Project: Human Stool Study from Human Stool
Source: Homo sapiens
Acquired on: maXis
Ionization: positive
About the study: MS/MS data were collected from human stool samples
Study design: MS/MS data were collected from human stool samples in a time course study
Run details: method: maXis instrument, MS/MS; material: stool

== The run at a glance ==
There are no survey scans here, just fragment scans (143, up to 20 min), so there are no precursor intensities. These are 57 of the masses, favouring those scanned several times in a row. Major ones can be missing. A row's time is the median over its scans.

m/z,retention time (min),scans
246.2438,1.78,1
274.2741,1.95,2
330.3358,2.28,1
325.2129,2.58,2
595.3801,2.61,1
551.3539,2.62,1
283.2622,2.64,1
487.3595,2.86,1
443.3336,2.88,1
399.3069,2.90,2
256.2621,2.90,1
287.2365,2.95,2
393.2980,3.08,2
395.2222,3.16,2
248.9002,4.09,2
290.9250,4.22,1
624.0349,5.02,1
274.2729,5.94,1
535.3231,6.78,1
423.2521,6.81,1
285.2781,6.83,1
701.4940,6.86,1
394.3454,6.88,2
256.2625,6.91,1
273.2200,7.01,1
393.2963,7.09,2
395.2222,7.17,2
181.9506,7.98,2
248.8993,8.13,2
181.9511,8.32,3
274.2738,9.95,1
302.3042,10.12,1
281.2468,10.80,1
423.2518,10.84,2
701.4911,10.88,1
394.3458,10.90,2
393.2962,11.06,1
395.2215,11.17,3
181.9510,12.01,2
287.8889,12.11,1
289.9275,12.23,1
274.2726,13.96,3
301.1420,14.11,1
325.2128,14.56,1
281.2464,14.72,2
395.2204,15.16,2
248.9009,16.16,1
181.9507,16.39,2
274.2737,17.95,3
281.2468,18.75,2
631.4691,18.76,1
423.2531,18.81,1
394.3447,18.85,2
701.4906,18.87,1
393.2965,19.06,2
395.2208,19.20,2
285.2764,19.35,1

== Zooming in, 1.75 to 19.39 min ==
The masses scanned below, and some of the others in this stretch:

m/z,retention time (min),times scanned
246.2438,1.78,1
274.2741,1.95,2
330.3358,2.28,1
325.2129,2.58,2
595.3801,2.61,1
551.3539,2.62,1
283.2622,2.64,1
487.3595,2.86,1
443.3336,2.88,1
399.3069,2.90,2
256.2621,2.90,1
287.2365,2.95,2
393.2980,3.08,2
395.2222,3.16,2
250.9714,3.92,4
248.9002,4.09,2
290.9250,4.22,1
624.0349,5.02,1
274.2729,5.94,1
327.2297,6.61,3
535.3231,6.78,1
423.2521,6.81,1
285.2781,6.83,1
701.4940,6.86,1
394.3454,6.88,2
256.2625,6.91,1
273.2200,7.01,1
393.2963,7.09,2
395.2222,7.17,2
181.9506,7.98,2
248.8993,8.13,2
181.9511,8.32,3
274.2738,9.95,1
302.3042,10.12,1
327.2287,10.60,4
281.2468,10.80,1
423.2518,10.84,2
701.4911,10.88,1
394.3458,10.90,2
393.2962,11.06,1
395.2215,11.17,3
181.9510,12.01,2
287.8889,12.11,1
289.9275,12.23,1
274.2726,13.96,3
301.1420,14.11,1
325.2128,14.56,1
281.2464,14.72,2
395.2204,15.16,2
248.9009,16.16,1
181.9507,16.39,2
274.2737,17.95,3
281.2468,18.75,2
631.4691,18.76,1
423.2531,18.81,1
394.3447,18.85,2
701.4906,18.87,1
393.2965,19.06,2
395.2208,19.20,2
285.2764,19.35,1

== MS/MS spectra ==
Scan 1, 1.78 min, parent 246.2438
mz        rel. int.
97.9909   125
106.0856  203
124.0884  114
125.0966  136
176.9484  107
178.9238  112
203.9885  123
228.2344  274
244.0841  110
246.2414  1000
Tentative composition C14H32NO2+.

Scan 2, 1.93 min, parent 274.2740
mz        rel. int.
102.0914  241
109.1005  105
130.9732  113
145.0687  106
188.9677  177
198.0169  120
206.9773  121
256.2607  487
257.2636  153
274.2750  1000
Tentative composition C16H36NO2+.

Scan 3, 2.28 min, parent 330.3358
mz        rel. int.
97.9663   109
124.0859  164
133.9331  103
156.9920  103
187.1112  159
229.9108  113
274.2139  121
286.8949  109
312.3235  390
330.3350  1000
Tentative composition C20H44NO2+.

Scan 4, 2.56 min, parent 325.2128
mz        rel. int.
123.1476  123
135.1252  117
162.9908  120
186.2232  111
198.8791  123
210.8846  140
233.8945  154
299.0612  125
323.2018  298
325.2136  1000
Ion formula C20H30NaO2+; adduct and structure open. This ion alone may not settle the call. Some main peaks are unassigned, so the spectrum may be mixed.

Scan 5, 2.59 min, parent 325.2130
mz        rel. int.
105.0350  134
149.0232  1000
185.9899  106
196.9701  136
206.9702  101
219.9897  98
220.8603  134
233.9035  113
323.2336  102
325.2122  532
Ion formula C20H30NaO2+; adduct and structure open. This ion alone may not settle the call. Some main peaks are unassigned, so the spectrum may be mixed.

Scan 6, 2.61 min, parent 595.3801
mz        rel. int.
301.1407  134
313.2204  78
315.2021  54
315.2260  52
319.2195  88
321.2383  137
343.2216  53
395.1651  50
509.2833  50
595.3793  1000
Ion formula C31H56NaO9+; adduct and structure open. This ion alone may not settle the call.

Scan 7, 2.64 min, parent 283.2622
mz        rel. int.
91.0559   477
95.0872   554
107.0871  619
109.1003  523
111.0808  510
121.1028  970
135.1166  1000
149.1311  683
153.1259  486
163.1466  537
Ion formula C18H35O2+; adduct and structure open. A better scan would help confirm this. (p = 0.97).
Peak formulas, by exact mass:
  153.1259 = C10H17O+
  149.1311 = C11H17+
  135.1166 = C10H15+
  121.1028 = C9H13+
  111.0808 = C7H11O+
  109.1003 = C8H13+
  107.0871 = C8H11+
  95.0872 = C7H11+
  91.0559 = C7H7+

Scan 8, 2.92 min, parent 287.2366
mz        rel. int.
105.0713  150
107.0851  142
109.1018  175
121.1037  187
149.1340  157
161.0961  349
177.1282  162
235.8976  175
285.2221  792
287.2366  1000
Tentative composition C20H31O+.

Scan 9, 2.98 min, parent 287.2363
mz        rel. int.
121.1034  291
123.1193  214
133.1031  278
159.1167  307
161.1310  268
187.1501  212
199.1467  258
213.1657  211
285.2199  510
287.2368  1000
Ion formula C20H31O+; adduct and structure open.

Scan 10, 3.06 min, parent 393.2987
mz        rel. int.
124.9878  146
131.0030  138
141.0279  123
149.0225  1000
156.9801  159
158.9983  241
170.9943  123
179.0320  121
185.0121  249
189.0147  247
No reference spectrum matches. Formula: undetermined. Small ions: 141.0279 C5H5N2O3+.

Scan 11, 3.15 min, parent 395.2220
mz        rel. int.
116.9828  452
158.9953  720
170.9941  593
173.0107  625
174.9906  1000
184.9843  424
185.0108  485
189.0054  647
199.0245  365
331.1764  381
Likely metal adduct ion. A better scan would help confirm this. (p = 0.62)

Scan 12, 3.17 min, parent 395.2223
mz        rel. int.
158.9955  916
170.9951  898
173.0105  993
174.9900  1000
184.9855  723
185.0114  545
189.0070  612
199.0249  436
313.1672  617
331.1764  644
Likely metal adduct ion. A better scan would help confirm this. (p = 0.57)

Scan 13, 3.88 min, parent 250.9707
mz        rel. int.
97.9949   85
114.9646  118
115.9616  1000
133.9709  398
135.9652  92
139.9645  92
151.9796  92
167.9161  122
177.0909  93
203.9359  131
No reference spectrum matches. Tentative formulas, best first: C7H8ClN2O2S2+, score 0.21.

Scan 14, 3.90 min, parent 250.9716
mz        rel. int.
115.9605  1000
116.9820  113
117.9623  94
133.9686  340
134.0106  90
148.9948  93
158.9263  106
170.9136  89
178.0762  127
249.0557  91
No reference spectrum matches. Tentative formulas, best first: C7H8ClN2O2S2+, score 0.30.

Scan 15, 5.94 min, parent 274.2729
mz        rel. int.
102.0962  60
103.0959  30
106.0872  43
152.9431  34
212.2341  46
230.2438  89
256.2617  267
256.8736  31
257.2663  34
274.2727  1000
Tentative composition C16H36NO2+.

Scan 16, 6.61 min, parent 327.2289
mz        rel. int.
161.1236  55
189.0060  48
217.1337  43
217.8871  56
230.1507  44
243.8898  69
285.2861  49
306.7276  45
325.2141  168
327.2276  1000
Tentative composition C20H32NaO2+. This ion alone may not settle the call.

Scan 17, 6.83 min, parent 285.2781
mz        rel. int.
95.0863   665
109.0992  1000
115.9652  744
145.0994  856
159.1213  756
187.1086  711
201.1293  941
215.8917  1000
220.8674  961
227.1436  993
Tentative composition C18H37O2+. A better scan would help confirm this. Some main peaks are unassigned, so the spectrum may be mixed.

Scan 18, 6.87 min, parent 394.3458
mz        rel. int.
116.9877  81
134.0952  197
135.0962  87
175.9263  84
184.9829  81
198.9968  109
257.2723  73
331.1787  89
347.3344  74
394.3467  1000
Tentative composition C28H44N+. A better scan would help confirm this.

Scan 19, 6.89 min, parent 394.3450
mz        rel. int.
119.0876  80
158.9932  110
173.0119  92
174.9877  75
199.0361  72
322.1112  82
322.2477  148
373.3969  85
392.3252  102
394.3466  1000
Tentative composition C28H44N+. A better scan would help confirm this.

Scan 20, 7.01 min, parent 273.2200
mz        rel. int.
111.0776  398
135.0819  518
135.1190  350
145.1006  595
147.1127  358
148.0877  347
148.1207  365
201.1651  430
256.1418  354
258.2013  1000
Ion formula C19H29O+; adduct and structure open. A better scan would help confirm this. Some main peaks are unassigned, so the spectrum may be mixed.

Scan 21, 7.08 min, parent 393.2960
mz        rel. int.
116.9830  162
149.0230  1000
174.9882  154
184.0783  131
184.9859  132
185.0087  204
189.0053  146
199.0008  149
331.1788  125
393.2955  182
Tentative composition C22H42NaO4+. A better scan would help confirm this.

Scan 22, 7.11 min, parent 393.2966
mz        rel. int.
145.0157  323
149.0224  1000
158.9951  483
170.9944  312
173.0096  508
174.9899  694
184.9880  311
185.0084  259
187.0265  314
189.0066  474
Tentative composition C22H42NaO4+. A better scan would help confirm this. Some main peaks are unassigned, so the spectrum may be mixed.

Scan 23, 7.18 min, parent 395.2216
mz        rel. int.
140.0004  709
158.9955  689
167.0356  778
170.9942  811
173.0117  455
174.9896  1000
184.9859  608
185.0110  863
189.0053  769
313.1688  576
Likely metal adduct ion. A better scan would help confirm this. (p = 0.62)

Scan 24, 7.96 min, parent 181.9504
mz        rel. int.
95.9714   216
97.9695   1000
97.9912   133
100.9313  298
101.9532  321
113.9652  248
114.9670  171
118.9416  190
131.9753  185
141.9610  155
Likely inorganic or metal-containing ion. A better scan would help confirm this. (p = 0.78)

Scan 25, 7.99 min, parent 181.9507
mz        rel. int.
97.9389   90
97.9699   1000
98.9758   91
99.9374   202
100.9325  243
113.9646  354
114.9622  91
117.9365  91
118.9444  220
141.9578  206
Likely inorganic or metal-containing ion. (p = 0.80)

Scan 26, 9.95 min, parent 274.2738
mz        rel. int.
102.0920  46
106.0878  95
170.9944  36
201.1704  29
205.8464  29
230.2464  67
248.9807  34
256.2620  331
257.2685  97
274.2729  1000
Tentative composition C16H36NO2+. (p = 0.89).
Ranked candidates for C16H32O2 [M+NH4]+:
  0.25 Palmitic acid, CCCCCCCCCCCCCCCC(=O)O
  0.75 something else
Peak formulas, by exact mass:
  274.2729 = C16H36NO2+ precursor
  256.2620 = C16H34NO+
  230.2464 = C14H32NO+
  106.0878 = C4H12NO2+
  102.0920 = C5H12NO+

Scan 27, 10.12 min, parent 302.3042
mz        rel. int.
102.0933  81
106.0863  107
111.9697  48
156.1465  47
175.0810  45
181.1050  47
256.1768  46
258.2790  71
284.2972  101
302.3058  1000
Tentative composition C18H40NO2+.

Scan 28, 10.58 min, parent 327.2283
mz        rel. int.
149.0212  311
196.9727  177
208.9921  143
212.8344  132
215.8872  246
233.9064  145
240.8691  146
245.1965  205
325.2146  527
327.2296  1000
Tentative composition C20H32NaO2+. This ion alone may not settle the call. Some main peaks are unassigned, so the spectrum may be mixed.

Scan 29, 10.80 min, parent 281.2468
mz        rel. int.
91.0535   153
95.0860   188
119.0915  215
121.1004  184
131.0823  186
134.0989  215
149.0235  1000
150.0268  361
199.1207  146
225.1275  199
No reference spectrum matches. Formula: undetermined.

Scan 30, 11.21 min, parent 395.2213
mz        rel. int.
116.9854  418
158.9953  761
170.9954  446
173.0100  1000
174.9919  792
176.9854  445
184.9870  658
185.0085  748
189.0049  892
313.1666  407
Likely metal adduct ion. A better scan would help confirm this. (p = 0.69)

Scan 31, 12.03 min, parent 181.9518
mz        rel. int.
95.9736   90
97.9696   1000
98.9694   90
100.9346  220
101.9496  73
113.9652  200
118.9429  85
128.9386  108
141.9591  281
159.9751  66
Likely inorganic or metal-containing ion. (p = 0.80)

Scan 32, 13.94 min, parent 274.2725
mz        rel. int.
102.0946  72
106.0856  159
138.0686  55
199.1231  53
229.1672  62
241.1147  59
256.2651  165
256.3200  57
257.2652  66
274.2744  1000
Tentative composition C16H36NO2+.

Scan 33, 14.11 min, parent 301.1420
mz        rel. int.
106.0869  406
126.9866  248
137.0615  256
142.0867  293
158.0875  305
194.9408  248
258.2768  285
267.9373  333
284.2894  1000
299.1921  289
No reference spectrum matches. Formula: undetermined. Small ions: 106.0869 C4H12NO2+.

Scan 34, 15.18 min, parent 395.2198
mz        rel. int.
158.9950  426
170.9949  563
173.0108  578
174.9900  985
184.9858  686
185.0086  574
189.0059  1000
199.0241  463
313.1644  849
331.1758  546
Likely metal adduct ion. A better scan would help confirm this. (p = 0.62)

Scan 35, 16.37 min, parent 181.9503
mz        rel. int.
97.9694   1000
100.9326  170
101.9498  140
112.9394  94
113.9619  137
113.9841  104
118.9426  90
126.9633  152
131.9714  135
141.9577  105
Likely inorganic or metal-containing ion. A better scan would help confirm this. (p = 0.78)

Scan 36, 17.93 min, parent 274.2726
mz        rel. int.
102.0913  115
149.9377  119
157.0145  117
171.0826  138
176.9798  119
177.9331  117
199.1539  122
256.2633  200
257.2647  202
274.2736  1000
Tentative composition C16H36NO2+. A better scan would help confirm this.

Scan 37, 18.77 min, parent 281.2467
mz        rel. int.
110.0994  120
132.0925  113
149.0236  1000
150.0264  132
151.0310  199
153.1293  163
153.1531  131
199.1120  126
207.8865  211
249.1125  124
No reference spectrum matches. Formula: undetermined. Small ions: 153.1293 C10H17O+.

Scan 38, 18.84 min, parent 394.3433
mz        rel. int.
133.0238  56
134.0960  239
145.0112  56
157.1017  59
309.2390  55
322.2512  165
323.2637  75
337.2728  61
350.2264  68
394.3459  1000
Tentative composition C28H44N+. A better scan would help confirm this.

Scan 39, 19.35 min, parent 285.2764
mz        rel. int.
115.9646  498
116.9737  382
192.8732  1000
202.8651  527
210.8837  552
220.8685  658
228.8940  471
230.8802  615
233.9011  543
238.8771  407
Likely inorganic or metal-containing ion. A better scan would help confirm this. (p = 0.64)

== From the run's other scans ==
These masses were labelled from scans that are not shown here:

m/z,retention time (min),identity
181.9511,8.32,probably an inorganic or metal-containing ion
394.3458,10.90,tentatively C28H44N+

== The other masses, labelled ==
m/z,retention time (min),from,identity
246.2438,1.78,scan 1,tentatively C14H32NO2+
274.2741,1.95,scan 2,tentatively C16H36NO2+
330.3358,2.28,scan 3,tentatively C20H44NO2+
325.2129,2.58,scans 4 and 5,probably C20H30NaO2+ (the spectrum may be mixed)
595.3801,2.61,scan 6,probably C31H56NaO9+
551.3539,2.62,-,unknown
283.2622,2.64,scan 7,probably C18H35O2+
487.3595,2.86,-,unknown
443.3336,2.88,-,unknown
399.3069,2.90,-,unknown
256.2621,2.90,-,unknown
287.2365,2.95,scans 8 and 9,tentatively C20H31O+
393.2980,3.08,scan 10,unknown
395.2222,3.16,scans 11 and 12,probably a metal adduct ion
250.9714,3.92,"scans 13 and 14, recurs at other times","unknown (perhaps background, or a peak's tail)"
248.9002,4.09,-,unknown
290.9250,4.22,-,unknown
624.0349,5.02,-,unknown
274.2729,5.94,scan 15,tentatively C16H36NO2+
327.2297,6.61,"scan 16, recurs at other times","tentatively C20H32NaO2+ (perhaps background, or a peak's tail)"
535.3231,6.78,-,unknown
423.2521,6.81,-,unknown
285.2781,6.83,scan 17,tentatively C18H37O2+ (the spectrum may be mixed)
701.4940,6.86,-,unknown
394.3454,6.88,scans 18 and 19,tentatively C28H44N+
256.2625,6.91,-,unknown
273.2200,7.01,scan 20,probably C19H29O+ (the spectrum may be mixed)
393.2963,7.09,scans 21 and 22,tentatively C22H42NaO4+
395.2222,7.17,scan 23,probably a metal adduct ion
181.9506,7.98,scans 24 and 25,probably an inorganic or metal-containing ion
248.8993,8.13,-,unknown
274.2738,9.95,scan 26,tentatively C16H36NO2+
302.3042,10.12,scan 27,tentatively C18H40NO2+
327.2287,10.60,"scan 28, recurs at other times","tentatively C20H32NaO2+ (the spectrum may be mixed) (perhaps background, or a peak's tail)"
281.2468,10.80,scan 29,unknown
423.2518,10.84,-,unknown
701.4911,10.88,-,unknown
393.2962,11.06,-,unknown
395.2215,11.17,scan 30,probably a metal adduct ion
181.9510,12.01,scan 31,probably an inorganic or metal-containing ion
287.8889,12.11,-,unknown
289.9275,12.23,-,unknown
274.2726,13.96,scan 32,tentatively C16H36NO2+
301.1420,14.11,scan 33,unknown
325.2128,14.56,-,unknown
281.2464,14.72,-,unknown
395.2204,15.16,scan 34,probably a metal adduct ion
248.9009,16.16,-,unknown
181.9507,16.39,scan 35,probably an inorganic or metal-containing ion
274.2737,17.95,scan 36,tentatively C16H36NO2+
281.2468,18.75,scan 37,unknown
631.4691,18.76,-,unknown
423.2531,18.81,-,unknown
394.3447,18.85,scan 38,tentatively C28H44N+
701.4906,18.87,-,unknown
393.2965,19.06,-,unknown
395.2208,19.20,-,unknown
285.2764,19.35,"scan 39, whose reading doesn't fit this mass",unknown